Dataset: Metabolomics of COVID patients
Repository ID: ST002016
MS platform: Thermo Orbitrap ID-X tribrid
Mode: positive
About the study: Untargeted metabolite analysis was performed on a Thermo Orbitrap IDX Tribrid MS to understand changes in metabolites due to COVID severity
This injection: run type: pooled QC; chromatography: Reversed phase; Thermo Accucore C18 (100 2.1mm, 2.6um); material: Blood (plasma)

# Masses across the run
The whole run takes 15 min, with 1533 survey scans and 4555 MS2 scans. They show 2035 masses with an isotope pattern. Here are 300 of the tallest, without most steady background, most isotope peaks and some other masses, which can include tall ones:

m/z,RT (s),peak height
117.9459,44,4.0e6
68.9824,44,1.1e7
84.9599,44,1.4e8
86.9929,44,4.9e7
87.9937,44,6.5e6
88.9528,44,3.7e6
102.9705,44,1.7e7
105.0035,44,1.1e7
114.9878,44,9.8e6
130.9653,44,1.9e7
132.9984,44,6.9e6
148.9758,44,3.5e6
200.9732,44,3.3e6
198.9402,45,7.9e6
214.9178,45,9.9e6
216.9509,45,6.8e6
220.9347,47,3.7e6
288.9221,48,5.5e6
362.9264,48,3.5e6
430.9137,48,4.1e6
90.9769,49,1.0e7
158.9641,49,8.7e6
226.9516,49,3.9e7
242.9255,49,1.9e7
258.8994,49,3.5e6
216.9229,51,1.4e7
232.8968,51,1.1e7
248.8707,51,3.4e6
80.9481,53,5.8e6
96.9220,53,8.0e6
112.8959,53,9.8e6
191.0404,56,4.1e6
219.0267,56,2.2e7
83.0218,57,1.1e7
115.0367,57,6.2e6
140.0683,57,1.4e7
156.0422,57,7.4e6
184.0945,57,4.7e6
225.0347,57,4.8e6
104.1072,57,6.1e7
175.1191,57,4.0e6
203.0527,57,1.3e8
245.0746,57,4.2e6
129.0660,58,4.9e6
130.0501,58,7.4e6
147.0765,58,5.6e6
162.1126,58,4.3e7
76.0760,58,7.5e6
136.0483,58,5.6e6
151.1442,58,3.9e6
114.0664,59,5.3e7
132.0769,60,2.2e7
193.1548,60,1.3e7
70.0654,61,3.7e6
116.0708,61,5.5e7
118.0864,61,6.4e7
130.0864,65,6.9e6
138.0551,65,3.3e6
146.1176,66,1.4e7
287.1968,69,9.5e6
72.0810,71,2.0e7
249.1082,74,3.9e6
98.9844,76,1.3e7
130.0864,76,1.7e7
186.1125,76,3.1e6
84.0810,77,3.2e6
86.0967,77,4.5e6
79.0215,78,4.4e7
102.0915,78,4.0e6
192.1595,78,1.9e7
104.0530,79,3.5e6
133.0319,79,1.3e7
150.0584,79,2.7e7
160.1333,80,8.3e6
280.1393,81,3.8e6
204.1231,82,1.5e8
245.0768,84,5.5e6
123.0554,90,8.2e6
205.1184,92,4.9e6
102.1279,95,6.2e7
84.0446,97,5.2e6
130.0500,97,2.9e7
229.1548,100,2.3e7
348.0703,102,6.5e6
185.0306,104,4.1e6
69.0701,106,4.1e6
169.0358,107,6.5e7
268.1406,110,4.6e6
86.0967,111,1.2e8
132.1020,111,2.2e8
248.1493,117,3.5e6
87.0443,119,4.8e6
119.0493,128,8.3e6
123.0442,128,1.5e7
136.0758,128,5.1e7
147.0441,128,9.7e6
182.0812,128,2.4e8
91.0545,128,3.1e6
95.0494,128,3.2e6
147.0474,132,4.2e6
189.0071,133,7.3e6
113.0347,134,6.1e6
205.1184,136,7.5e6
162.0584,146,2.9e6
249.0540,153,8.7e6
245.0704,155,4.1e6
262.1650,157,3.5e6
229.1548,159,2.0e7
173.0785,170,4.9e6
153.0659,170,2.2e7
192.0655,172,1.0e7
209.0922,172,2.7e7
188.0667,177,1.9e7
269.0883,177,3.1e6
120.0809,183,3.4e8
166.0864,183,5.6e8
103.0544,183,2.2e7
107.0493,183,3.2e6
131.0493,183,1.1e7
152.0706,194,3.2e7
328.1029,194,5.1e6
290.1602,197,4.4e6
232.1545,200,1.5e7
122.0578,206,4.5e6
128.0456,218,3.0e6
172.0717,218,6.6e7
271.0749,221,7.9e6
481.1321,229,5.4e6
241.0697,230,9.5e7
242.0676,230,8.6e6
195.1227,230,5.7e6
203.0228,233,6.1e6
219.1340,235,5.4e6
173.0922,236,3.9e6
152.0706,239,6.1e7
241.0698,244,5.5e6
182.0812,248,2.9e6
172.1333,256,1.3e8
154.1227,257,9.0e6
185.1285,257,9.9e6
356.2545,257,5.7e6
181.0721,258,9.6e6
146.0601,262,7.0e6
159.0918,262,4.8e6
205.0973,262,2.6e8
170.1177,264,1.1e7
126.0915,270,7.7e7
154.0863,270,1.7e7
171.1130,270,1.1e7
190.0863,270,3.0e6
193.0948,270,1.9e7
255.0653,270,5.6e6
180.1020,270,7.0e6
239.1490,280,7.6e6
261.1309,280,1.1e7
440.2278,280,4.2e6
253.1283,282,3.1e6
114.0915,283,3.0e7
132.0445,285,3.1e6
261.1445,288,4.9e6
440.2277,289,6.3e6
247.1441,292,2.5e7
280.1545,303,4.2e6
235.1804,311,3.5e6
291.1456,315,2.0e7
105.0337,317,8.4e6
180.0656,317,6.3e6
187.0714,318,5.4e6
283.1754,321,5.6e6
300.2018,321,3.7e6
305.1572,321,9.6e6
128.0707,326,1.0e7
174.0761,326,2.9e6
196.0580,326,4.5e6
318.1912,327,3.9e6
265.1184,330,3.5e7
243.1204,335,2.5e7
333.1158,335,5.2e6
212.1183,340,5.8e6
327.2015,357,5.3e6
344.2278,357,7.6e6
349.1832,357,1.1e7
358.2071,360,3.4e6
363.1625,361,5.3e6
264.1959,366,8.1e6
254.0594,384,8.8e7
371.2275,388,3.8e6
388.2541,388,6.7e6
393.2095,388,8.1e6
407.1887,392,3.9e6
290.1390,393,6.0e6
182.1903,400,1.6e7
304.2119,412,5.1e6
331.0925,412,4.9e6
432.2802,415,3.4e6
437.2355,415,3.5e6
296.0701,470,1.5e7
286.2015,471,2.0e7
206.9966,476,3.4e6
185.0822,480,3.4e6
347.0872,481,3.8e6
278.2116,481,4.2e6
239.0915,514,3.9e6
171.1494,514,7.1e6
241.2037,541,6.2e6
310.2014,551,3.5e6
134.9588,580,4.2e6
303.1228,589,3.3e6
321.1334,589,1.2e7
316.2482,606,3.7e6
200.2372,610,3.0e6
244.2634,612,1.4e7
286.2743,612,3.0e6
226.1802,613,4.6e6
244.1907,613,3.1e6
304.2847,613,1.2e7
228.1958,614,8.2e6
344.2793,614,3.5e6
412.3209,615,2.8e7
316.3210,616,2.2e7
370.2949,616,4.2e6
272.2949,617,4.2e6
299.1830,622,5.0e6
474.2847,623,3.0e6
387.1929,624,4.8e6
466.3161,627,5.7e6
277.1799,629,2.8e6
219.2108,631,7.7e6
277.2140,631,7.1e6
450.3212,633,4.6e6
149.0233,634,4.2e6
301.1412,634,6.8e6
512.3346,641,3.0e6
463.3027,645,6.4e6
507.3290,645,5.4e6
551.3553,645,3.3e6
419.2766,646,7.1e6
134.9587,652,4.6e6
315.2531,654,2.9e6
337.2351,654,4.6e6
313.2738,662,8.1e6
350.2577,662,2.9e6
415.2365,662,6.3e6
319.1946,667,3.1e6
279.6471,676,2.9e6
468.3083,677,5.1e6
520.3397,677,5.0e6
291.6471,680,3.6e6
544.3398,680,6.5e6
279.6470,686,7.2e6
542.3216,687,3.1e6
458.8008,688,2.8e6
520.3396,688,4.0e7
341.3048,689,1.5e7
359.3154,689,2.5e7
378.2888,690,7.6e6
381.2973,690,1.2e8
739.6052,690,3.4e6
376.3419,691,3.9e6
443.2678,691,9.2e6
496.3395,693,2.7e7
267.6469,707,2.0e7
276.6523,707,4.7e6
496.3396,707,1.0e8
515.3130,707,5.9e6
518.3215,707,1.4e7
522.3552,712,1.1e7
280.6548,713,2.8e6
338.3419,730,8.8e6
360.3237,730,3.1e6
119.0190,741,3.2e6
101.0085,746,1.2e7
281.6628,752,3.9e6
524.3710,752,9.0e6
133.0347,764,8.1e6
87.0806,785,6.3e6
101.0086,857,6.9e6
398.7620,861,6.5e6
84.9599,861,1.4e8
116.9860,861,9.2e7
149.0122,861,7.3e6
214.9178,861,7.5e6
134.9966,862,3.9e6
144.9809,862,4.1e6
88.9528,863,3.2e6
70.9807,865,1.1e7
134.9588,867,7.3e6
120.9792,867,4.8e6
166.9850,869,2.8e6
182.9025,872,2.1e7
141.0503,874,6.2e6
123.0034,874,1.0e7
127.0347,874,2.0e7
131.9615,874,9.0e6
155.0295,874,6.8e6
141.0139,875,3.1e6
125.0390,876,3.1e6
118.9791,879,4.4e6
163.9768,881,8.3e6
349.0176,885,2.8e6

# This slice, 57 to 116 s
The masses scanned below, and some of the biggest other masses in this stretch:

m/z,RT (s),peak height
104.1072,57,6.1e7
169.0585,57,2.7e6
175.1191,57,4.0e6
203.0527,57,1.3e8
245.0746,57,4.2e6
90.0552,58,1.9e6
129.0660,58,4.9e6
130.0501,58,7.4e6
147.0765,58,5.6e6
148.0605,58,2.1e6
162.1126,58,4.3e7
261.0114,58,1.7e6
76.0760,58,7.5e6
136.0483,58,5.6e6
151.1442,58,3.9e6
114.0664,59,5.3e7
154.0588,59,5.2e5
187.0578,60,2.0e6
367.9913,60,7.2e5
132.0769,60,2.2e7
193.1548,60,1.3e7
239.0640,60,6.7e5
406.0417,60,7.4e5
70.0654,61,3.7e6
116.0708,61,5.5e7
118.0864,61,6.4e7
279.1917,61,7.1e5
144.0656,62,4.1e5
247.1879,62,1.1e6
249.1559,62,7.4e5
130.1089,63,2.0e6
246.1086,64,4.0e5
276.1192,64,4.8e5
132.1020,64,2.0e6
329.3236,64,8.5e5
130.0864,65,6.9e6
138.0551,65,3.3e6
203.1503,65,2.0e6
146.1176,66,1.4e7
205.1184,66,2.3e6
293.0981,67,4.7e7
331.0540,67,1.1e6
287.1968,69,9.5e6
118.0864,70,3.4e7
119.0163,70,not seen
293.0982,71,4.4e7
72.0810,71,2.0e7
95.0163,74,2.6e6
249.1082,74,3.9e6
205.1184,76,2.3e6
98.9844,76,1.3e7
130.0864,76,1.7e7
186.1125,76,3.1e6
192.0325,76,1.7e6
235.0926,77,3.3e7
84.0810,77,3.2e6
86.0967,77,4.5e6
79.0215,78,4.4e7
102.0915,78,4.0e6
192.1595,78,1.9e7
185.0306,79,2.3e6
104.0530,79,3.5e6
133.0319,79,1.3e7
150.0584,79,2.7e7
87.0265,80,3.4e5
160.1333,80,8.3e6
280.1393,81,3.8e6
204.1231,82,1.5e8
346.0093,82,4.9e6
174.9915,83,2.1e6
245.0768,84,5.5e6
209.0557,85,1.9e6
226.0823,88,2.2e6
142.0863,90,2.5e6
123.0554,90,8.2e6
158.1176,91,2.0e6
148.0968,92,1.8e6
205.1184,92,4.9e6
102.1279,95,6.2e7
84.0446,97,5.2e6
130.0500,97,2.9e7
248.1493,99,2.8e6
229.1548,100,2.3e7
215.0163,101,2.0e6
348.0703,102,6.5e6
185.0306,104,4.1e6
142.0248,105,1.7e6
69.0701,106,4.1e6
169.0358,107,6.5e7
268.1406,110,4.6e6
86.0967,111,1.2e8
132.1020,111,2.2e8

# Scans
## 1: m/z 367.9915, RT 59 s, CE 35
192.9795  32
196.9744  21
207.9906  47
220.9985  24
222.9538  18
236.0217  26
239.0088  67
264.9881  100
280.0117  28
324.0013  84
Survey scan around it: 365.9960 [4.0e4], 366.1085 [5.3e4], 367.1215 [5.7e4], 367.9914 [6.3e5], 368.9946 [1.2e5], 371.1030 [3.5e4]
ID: Likely iron adduct ion: FeC9H14NO11+.

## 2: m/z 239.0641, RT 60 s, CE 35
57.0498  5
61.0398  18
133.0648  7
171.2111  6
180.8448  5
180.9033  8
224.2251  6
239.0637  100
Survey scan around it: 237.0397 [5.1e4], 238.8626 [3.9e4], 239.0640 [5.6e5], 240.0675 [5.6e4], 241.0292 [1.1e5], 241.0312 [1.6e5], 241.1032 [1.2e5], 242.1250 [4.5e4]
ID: The ion is C8H12N2NaO5+. Another ion of the same compound would help confirm this.

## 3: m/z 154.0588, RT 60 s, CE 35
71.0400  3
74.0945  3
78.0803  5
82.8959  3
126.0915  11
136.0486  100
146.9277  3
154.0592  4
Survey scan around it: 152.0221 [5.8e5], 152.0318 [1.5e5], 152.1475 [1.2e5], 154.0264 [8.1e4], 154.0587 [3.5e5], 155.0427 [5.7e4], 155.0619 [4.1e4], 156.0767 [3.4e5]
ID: Ion C4H9N3NaO2+, likely [M+Na]+ of C4H9N3O2; structure open.
Peak formulas, by exact mass:
136.0486 C4H7N3NaO+ (loss of H2O)
154.0592 C4H9N3NaO2+ precursor
Structure candidates for C4H9N3O2 [M+Na]+, most likely first:
Creatine, CN(CC(=O)O)C(=N)N, p=0.46
other, p=0.54

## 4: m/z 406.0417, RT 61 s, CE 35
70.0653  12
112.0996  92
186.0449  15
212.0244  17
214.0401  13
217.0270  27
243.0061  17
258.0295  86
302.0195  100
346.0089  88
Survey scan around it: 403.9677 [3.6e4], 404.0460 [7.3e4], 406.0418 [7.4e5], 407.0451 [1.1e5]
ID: By mass alone: 70.0653 C4H8N+. Ranked ion formulas (unconfirmed): C9H18N3O11P2+ 0.18.

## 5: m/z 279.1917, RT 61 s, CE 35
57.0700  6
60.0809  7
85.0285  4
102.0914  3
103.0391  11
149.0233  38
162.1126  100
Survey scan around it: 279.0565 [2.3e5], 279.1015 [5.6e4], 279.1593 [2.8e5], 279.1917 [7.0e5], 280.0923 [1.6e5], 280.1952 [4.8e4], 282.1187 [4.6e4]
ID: By mass alone: 162.1126 C7H16NO3+, 103.0391 C4H7O3+, 60.0809 C3H10N+, 57.0700 C4H9+.

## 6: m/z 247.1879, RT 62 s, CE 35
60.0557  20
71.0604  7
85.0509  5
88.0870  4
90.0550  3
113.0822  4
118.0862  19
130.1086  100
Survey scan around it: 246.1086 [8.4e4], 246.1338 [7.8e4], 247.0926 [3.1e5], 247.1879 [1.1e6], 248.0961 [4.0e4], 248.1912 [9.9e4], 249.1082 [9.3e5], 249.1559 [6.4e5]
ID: Ranked ion formulas (unconfirmed): C9H23N6O2+ 0.71. The first would be C9H22N6O2 as [M+H]+. Assuming C9H23N6O2+: assigned product ions: 118.0862 C5H12NO2+, 88.0870 C3H10N3+, 71.0604 C3H7N2+.

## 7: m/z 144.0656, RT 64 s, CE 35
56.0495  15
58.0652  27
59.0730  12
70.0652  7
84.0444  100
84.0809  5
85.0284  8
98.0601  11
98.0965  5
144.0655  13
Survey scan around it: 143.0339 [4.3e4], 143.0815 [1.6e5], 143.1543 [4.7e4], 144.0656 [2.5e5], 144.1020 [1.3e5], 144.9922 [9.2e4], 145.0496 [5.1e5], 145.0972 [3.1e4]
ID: The ion is C6H10NO3+. Likely class: Carboxylic acids and derivatives.
Peak formulas, by exact mass:
56.0495 C3H6N+ (loss of C3H4O3)
58.0652 C3H8N+ (loss of C3H2O3)
70.0652 C4H8N+ (loss of C2H2O3)
84.0444 C4H6NO+ (loss of C2H4O2)
85.0284 C4H5O2+ (loss of C2H5NO)
98.0601 C5H8NO+ (loss of CH2O2)
144.0655 C6H10NO3+ precursor

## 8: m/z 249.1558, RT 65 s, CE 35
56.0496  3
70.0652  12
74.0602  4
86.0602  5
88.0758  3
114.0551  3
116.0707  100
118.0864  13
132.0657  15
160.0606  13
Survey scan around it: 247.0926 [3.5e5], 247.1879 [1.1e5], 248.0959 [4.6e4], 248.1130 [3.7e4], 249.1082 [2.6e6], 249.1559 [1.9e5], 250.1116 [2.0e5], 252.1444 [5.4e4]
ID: Ranked ion formulas (unconfirmed): C9H21N4O4+ 0.78. The first would be C9H20N4O4 as [M+H]+. Assuming C9H21N4O4+: fragment formulas: 160.0606 C6H10NO4+, 132.0657 C5H10NO3+, 118.0864 C5H12NO2+, 116.0707 C5H10NO2+, 86.0602 C4H8NO+, 70.0652 C4H8N+. The spectrum may be mixed.

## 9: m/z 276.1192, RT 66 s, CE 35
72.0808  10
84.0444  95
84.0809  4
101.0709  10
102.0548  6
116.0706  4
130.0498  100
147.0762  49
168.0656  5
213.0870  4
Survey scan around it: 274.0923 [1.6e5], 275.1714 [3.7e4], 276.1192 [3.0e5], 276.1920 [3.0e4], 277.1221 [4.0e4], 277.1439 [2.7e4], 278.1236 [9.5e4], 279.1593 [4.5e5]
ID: The ion is C10H18N3O6+. Likely class: Carboxylic acids and derivatives.
Peak formulas, by exact mass:
72.0808 C4H10N+
84.0444 C4H6NO+
101.0709 C4H9N2O+
102.0548 C4H8NO2+
116.0706 C5H10NO2+
130.0498 C5H8NO3+
147.0762 C5H11N2O3+
168.0656 C8H10NO3+
213.0870 C9H13N2O4+ (loss of CH5NO2)

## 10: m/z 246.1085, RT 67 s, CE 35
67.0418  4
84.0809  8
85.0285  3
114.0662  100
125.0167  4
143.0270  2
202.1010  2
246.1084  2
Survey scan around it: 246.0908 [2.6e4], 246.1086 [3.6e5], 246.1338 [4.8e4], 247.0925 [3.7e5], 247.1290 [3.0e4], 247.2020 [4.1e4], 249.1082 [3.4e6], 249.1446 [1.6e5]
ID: Ion C9H16N3O5+, likely [M+H]+ of C9H15N3O5; structure open.
Peak formulas, by exact mass:
84.0809 C5H10N+
114.0662 C4H8N3O+
246.1084 C9H16N3O5+ precursor

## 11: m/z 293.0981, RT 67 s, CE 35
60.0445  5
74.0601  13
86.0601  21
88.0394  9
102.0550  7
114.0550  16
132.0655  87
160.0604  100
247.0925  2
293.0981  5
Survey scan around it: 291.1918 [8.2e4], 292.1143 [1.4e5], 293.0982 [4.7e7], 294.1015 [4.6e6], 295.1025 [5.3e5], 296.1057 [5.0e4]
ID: [M+H]+, C10H16N2O8, O=C(O)CN(CCN(CC(=O)O)CC(=O)O)CC(=O)O, EDTA [level 2]. Class: Carboxylic acids and derivatives.
Peak formulas, by exact mass:
60.0445 C2H6NO+
74.0601 C3H8NO+
86.0601 C4H8NO+
88.0394 C3H6NO2+
102.0550 C4H8NO2+
114.0550 C5H8NO2+
132.0655 C5H10NO3+
160.0604 C6H10NO4+ (piece *CCN(CC(=O)O)CC(=O)O)
247.0925 C9H15N2O6+ (loss of CH2O2)
293.0981 C10H17N2O8+ precursor

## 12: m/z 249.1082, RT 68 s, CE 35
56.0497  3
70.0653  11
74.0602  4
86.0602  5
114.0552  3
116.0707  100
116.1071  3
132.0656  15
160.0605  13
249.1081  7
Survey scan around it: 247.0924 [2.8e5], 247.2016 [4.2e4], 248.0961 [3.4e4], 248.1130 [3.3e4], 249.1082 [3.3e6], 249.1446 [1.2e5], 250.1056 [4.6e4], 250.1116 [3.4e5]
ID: Level 3: related to the [M+H]+ ion of EDTA, O=C(O)CN(CCN(CC(=O)O)CC(=O)O)CC(=O)O, with -CO2 (-43.9898 Da). That gives C9H16N2O6 ([M+H]+). Most simply a carboxyl group missing, position undetermined. The formula is firmer than the structure.
Peak formulas, by exact mass:
56.0497 C3H6N+
70.0653 C4H8N+
74.0602 C3H8NO+
86.0602 C4H8NO+
114.0552 C5H8NO2+
116.0707 C5H10NO2+
132.0656 C5H10NO3+
160.0605 C6H10NO4+ (loss of C3H7NO2)
249.1081 C9H17N2O6+ precursor

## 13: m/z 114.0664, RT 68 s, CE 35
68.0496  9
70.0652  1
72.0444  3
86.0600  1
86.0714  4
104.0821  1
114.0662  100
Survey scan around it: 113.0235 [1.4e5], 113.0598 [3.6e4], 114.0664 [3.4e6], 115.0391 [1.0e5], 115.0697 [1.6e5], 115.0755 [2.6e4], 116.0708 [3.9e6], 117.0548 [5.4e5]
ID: Tentatively Creatinine, CN1CC(=O)NC1=N (C4H7N3O, [M+H]+).

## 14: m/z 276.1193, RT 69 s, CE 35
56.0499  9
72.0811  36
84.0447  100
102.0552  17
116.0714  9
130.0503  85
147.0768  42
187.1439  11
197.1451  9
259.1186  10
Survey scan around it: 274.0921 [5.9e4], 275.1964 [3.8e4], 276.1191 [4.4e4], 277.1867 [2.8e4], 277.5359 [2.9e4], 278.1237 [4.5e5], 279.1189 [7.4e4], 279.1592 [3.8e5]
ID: The ion is C10H18N3O6+. Likely class: Carboxylic acids and derivatives.
Peak formulas, by exact mass:
56.0499 C3H6N+
72.0811 C4H10N+
84.0447 C4H6NO+
102.0552 C4H8NO2+
116.0714 C5H10NO2+
130.0503 C5H8NO3+
147.0768 C5H11N2O3+

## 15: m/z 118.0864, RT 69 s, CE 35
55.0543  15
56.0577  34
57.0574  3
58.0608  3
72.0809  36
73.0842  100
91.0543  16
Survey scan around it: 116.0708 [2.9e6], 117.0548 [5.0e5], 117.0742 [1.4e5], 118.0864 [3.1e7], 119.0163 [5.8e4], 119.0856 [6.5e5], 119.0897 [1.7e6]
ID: The ion is C5H12NO2+. Some main peaks are unassigned, so the spectrum may be mixed.

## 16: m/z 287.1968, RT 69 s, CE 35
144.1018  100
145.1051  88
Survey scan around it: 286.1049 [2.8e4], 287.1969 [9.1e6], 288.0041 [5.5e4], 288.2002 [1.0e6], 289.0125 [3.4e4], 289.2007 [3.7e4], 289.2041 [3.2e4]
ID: Best ion formula, uncertain: C14H27N2O4+.
Peak formulas, by exact mass:
144.1018 C7H14NO2+

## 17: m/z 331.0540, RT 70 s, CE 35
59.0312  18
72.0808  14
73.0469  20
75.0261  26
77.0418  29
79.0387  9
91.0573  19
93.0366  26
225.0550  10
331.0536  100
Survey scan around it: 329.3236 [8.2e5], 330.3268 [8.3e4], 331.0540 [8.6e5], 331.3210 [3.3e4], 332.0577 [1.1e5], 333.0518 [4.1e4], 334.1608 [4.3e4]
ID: The ion is C10H16KN2O8+. Another ion of the same compound would help confirm this. Some main peaks are unassigned, so the spectrum may be mixed.

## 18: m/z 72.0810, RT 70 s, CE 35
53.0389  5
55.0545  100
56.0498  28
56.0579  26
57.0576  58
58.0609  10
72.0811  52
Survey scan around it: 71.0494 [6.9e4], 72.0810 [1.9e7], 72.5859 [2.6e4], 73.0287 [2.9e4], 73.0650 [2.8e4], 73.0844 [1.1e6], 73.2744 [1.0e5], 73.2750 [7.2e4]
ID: Elutes with scan 15, whose fragments include this mass, so it may be a piece broken off in the ion source. From this scan alone: Ion C4H10N+, likely [M+H]+ of C4H9N; structure open.
Peak formulas, by exact mass:
55.0545 C4H7+ (loss of NH3)
56.0498 C3H6N+ (loss of CH4)
72.0811 C4H10N+ precursor

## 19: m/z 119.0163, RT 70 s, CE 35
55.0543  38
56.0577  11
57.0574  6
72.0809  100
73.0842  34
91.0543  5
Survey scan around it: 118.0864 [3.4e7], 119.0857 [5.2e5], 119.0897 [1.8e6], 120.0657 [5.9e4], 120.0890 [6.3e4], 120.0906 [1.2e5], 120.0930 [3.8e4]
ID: By mass alone: 55.0543 C4H7+.

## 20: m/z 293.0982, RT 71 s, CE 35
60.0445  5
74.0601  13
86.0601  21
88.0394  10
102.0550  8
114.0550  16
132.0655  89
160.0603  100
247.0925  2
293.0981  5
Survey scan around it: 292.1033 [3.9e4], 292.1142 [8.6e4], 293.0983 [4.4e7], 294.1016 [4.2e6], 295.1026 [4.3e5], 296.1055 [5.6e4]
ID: EDTA, C10H16N2O8, [M+H]+, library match (level 2). SMILES C(CN(CC(=O)O)CC(=O)O)N(CC(=O)O)CC(=O)O. (Organic acids and derivatives / Carboxylic acids and derivatives).
Peak formulas, by exact mass:
60.0445 C2H6NO+
74.0601 C3H8NO+
86.0601 C4H8NO+
88.0394 C3H6NO2+
102.0550 C4H8NO2+
114.0550 C5H8NO2+
132.0655 C5H10NO3+
160.0603 C6H10NO4+ (piece *CCN(CC(=O)O)CC(=O)O)
247.0925 C9H15N2O6+ (loss of CH2O2)
293.0981 C10H17N2O8+ precursor

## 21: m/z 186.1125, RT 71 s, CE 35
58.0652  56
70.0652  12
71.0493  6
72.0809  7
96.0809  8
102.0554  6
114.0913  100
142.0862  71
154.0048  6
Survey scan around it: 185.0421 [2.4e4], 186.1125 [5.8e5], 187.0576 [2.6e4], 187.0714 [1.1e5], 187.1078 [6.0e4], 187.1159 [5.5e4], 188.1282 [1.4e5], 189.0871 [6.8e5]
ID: The ion is C9H16NO3+.
Peak formulas, by exact mass:
58.0652 C3H8N+
70.0652 C4H8N+
71.0493 C4H7O+
72.0809 C4H10N+
96.0809 C6H10N+ (loss of C3H6O3)
102.0554 C4H8NO2+ (loss of C5H8O)
114.0913 C6H12NO+ (loss of C3H4O2)
142.0862 C7H12NO2+ (loss of C2H4O)

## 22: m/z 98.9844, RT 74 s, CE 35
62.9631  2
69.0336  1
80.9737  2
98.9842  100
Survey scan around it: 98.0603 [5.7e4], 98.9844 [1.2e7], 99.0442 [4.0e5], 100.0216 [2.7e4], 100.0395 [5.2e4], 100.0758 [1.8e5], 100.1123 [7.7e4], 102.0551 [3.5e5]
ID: Likely inorganic or metal-containing ion.

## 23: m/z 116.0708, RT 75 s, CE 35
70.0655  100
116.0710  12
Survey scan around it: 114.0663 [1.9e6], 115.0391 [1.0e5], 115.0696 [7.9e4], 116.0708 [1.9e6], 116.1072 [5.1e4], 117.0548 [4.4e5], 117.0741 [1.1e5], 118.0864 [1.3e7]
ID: Proline, O=C(O)C1CCCN1; C5H9NO2, [M+H]+. No standard was run. Likely class: Carboxylic acids and derivatives. A better scan would help confirm this.
Peak formulas, by exact mass:
70.0655 C4H8N+ pyrrolinium (proline/pyrrolidine immonium)
116.0710 C5H10NO2+ precursor
Structure candidates for C5H9NO2 [M+H]+, most likely first:
Proline, O=C(O)C1CCCN1, p=0.90
other, p=0.10

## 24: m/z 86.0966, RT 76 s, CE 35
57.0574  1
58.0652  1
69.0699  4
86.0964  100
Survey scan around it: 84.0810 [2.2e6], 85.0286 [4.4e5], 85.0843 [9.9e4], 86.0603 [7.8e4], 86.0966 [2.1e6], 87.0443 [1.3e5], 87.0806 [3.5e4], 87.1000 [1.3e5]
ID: Ion C5H12N+, likely [M+H]+ of C5H11N; structure open.
Peak formulas, by exact mass:
58.0652 C3H8N+ (loss of C2H4)
69.0699 C5H9+ (loss of NH3)
86.0964 C5H12N+ precursor

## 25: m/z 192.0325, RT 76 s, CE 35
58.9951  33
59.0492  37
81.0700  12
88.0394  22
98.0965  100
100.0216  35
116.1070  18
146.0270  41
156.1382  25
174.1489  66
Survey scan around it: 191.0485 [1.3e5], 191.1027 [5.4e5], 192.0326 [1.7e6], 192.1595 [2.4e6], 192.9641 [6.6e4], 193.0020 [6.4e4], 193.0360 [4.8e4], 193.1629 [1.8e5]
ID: The ion is C6H10NO4S+. A better scan would help confirm this. The spectrum may be mixed.

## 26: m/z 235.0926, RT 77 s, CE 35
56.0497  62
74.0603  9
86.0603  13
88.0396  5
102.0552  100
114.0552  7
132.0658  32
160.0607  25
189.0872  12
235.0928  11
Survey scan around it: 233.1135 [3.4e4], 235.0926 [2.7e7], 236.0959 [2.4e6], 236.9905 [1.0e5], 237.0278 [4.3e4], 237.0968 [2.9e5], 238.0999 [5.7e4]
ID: Likely Ethylenediaminetriacetic acid, O=C(O)CNCCN(CC(=O)O)CC(=O)O (C8H14N2O6, [M+H]+). Likely class: Carboxylic acids and derivatives.
Peak formulas, by exact mass:
56.0497 C3H6N+
74.0603 C3H8NO+
86.0603 C4H8NO+
88.0396 C3H6NO2+
102.0552 C4H8NO2+ (piece *CCNCC(=O)O)
114.0552 C5H8NO2+
132.0658 C5H10NO3+
160.0607 C6H10NO4+ (piece *CCN(CC(=O)O)CC(=O)O)
189.0872 C7H13N2O4+ (loss of CH2O2)
235.0928 C8H15N2O6+ precursor
Structure candidates for C8H14N2O6 [M+H]+, most likely first:
Ethylenediaminetriacetic acid, O=C(O)CNCCN(CC(=O)O)CC(=O)O, p=0.71
other, p=0.29

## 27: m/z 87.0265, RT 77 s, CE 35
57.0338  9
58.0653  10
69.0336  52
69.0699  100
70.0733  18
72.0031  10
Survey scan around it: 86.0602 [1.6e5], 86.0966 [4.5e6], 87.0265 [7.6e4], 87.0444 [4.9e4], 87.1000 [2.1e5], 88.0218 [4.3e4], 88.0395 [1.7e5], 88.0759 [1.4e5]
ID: Not annotated. The spectrum may be mixed.

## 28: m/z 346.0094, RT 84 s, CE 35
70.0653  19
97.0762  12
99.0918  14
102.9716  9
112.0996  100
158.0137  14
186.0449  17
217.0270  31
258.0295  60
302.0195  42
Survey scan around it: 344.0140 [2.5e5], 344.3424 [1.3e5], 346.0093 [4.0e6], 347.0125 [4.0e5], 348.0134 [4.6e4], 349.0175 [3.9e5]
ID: Likely iron adduct ion: FeC10H14N2O8+. A better scan would help confirm this.

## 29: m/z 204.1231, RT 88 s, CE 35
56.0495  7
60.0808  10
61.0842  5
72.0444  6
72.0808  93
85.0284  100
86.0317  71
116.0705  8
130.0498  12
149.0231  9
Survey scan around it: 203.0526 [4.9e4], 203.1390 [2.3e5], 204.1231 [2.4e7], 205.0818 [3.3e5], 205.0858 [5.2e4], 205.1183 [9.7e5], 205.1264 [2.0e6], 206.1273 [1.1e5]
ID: The ion is C9H18NO4+.
Peak formulas, by exact mass:
56.0495 C3H6N+
60.0808 C3H10N+
72.0444 C3H6NO+
72.0808 C4H10N+
85.0284 C4H5O2+
116.0705 C5H10NO2+ (loss of C4H8O2)
130.0498 C5H8NO3+ (loss of C4H10O)

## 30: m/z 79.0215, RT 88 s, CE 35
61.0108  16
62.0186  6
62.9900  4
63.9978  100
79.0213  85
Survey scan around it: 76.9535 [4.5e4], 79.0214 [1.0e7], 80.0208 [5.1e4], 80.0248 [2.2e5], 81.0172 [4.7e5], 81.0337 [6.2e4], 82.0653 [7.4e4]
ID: Dimethyl sulfoxide, C[S+](C)[O-]; C2H6OS, [M+H]+. No standard was run.
Peak formulas, by exact mass:
61.0108 C2H5S+ (loss of H2O)
79.0213 C2H7OS+ precursor
Structure candidates for C2H6OS [M+H]+, most likely first:
Dimethyl sulfoxide, C[S+](C)[O-], p=0.90
other, p=0.10

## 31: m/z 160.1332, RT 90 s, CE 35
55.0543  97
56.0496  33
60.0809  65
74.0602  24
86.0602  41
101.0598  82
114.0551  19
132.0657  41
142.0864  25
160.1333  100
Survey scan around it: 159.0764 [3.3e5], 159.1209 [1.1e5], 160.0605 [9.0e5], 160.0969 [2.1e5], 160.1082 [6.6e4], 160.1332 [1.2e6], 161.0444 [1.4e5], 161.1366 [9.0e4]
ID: The ion is C8H18NO2+.
Peak formulas, by exact mass:
55.0543 C4H7+
56.0496 C3H6N+
60.0809 C3H10N+
74.0602 C3H8NO+ (loss of C5H10O)
86.0602 C4H8NO+ (loss of C4H10O)
101.0598 C5H9O2+ (loss of C3H9N)
160.1333 C8H18NO2+ precursor

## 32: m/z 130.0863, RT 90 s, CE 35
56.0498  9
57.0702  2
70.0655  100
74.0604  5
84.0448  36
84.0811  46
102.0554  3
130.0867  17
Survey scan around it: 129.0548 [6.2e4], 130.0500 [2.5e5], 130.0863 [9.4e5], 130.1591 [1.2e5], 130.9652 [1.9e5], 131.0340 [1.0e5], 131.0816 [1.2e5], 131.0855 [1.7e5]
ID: The ion is C6H12NO2+.
Peak formulas, by exact mass:
56.0498 C3H6N+ (loss of C3H6O2)
70.0655 C4H8N+ (loss of C2H4O2)
74.0604 C3H8NO+ (loss of C3H4O)
84.0448 C4H6NO+ (loss of C2H6O)
84.0811 C5H10N+ (loss of CH2O2)
130.0867 C6H12NO2+ precursor
Structure candidates for C6H11NO2 [M+H]+, most likely first:
O=C(O)CC1CCCN1, p=0.11
other, p=0.89

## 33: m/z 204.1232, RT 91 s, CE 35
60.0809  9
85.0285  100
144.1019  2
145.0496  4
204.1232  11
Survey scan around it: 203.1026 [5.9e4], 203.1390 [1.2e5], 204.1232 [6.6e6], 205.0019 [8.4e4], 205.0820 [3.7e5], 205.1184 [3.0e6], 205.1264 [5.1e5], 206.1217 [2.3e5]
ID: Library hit: Acetylcarnitine; C9H17NO4; [M+H]+; CC(=O)OC(CC(=O)[O-])C[N+](C)(C)C. Isomers are not excluded. Belongs to Lipids and lipid-like molecules > Fatty Acyls.
Peak formulas, by exact mass:
60.0809 C3H10N+ protonated trimethylamine
85.0285 C4H5O2+ acylcarnitine marker
144.1019 C7H14NO2+ (loss of C2H4O2)
145.0496 C6H9O4+ (loss of C3H9N)
204.1232 C9H18NO4+ precursor

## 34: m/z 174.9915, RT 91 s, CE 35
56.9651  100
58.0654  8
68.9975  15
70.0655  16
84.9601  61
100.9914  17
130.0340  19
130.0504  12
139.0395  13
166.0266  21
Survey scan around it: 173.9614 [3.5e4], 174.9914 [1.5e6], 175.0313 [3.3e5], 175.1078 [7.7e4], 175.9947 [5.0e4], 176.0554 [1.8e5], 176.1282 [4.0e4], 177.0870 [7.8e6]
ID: Likely calcium adduct ion: CaC4H7O5+. A better scan would help confirm this.

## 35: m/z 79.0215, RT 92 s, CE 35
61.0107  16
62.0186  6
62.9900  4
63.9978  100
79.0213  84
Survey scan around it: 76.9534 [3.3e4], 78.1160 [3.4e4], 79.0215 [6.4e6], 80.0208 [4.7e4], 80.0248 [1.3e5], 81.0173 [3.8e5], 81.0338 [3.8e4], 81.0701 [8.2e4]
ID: Dimethyl sulfoxide, C[S+](C)[O-]; C2H6OS, [M+H]+. No standard was run.
Peak formulas, by exact mass:
61.0107 C2H5S+ (loss of H2O)
79.0213 C2H7OS+ precursor
Structure candidates for C2H6OS [M+H]+, most likely first:
Dimethyl sulfoxide, C[S+](C)[O-], p=0.90
other, p=0.10

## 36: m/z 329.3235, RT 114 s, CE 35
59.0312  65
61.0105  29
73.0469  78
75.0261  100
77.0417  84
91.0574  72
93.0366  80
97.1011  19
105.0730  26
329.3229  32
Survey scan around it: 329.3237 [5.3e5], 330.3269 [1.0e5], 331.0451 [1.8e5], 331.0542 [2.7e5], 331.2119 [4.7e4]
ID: By mass alone: 97.1011 C7H13+.

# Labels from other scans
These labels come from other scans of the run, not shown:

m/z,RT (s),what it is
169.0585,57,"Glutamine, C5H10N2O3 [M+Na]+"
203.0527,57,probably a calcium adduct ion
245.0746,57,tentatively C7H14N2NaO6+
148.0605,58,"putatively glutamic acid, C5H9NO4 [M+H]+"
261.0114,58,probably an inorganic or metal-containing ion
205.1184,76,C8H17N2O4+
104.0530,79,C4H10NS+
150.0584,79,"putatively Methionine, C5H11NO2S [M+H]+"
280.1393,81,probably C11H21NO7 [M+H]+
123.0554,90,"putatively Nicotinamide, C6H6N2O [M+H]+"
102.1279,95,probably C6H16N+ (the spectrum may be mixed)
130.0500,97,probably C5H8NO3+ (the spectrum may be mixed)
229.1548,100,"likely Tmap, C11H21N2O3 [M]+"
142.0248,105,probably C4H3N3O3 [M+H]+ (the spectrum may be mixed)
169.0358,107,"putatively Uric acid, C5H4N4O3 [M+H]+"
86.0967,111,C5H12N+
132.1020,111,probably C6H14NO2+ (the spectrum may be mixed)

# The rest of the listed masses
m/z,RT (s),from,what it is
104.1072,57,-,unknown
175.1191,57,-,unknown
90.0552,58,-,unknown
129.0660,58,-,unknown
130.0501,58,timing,probably [M+H-H2O]+ of the molecule that gives 148.0605 (putatively glutamic acid)
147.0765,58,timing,probably [M+H]+ of the molecule that gives 169.0585 (Glutamine)
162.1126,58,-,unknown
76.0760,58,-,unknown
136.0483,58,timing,probably [M+Na]+ of the molecule that gives 114.0664 (tentatively Creatinine)
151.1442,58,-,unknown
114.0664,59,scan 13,"tentatively Creatinine, C4H7N3O [M+H]+"
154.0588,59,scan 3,probably C4H9N3O2 [M+Na]+
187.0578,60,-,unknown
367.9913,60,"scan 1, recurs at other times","probably an iron adduct ion (perhaps background, or a peak's tail)"
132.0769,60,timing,probably [M+H]+ of the molecule that gives 154.0588 (C4H9N3O2)
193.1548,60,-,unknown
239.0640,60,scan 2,probably C8H12N2NaO5+
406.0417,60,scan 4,unknown
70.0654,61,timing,probably an in-source fragment of the molecule that gives 116.0708 (likely Proline)
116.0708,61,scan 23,"likely Proline, C5H9NO2 [M+H]+"
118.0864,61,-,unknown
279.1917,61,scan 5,unknown
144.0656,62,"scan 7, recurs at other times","C6H10NO3+ (perhaps background, or a peak's tail)"
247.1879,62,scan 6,unknown
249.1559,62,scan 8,unknown
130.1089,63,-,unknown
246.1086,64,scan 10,probably C9H15N3O5 [M+H]+
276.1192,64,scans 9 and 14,C10H18N3O6+
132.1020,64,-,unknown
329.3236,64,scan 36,unknown
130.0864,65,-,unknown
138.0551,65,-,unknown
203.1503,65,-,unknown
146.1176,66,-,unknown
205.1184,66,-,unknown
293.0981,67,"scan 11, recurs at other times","putatively EDTA, C10H16N2O8 [M+H]+, usually a lab contaminant (perhaps background, or a peak's tail)"
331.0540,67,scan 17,probably C10H16KN2O8+ (the spectrum may be mixed)
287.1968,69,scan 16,tentatively C14H27N2O4+
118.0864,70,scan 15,probably C5H12NO2+ (the spectrum may be mixed)
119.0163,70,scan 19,unknown
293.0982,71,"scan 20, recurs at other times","putatively EDTA, C10H16N2O8 [M+H]+, usually a lab contaminant (perhaps background, or a peak's tail)"
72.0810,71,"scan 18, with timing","C4H10N+, probably an in-source fragment of the molecule that gives 118.0864 (C5H12NO2+)"
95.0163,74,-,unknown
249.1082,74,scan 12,probably C9H16N2O6 [M+H]+
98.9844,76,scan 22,probably an inorganic or metal-containing ion
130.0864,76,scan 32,C6H12NO2+
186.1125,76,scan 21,C9H16NO3+
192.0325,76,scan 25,probably C6H10NO4S+ (the spectrum may be mixed)
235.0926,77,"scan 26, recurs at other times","likely Ethylenediaminetriacetic acid, C8H14N2O6 [M+H]+ (perhaps background, or a peak's tail)"
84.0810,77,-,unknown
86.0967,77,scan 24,probably C5H11N [M+H]+
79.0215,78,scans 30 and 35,"Dimethyl sulfoxide, C2H6OS [M+H]+, usually a lab contaminant"
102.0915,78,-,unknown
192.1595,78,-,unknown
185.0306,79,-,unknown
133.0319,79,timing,probably [M+H-NH3]+ of the molecule that gives 150.0584 (putatively Methionine)
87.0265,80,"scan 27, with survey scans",probably an isotope peak of 85.0286
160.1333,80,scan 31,C8H18NO2+
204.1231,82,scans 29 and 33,"putatively Acetylcarnitine, C9H17NO4 [M+H]+"
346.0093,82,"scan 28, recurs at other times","probably an iron adduct ion (perhaps background, or a peak's tail)"
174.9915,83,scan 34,probably a calcium adduct ion
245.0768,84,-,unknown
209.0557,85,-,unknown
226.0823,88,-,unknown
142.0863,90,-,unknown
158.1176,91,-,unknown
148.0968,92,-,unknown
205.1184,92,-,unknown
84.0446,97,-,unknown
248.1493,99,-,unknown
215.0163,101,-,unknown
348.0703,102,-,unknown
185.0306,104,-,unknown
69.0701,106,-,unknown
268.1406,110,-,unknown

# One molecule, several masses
- At 57 s, 2 masses probably come from one molecule, Glutamine (C5H10N2O3): 169.0585 [M+Na]+ and 147.0765 [M+H]+.
- At 58 s, 2 masses probably come from one molecule, putatively glutamic acid (C5H9NO4): 148.0605 [M+H]+ and 130.0501 [M+H-H2O]+.
- At 59 s, 2 masses probably come from one molecule, tentatively Creatinine (C4H7N3O): 114.0664 [M+H]+ and 136.0483 [M+Na]+.
- At 59 s, 2 masses probably come from one molecule, C4H9N3O2: 154.0588 [M+Na]+ and 132.0769 [M+H]+.
- At 61 s, 2 masses probably come from one molecule, likely Proline (C5H9NO2): 116.0708 [M+H]+ and 70.0654 fragment.
- At 79 s, 2 masses probably come from one molecule, putatively Methionine (C5H11NO2S): 150.0584 [M+H]+ and 133.0319 [M+H-NH3]+.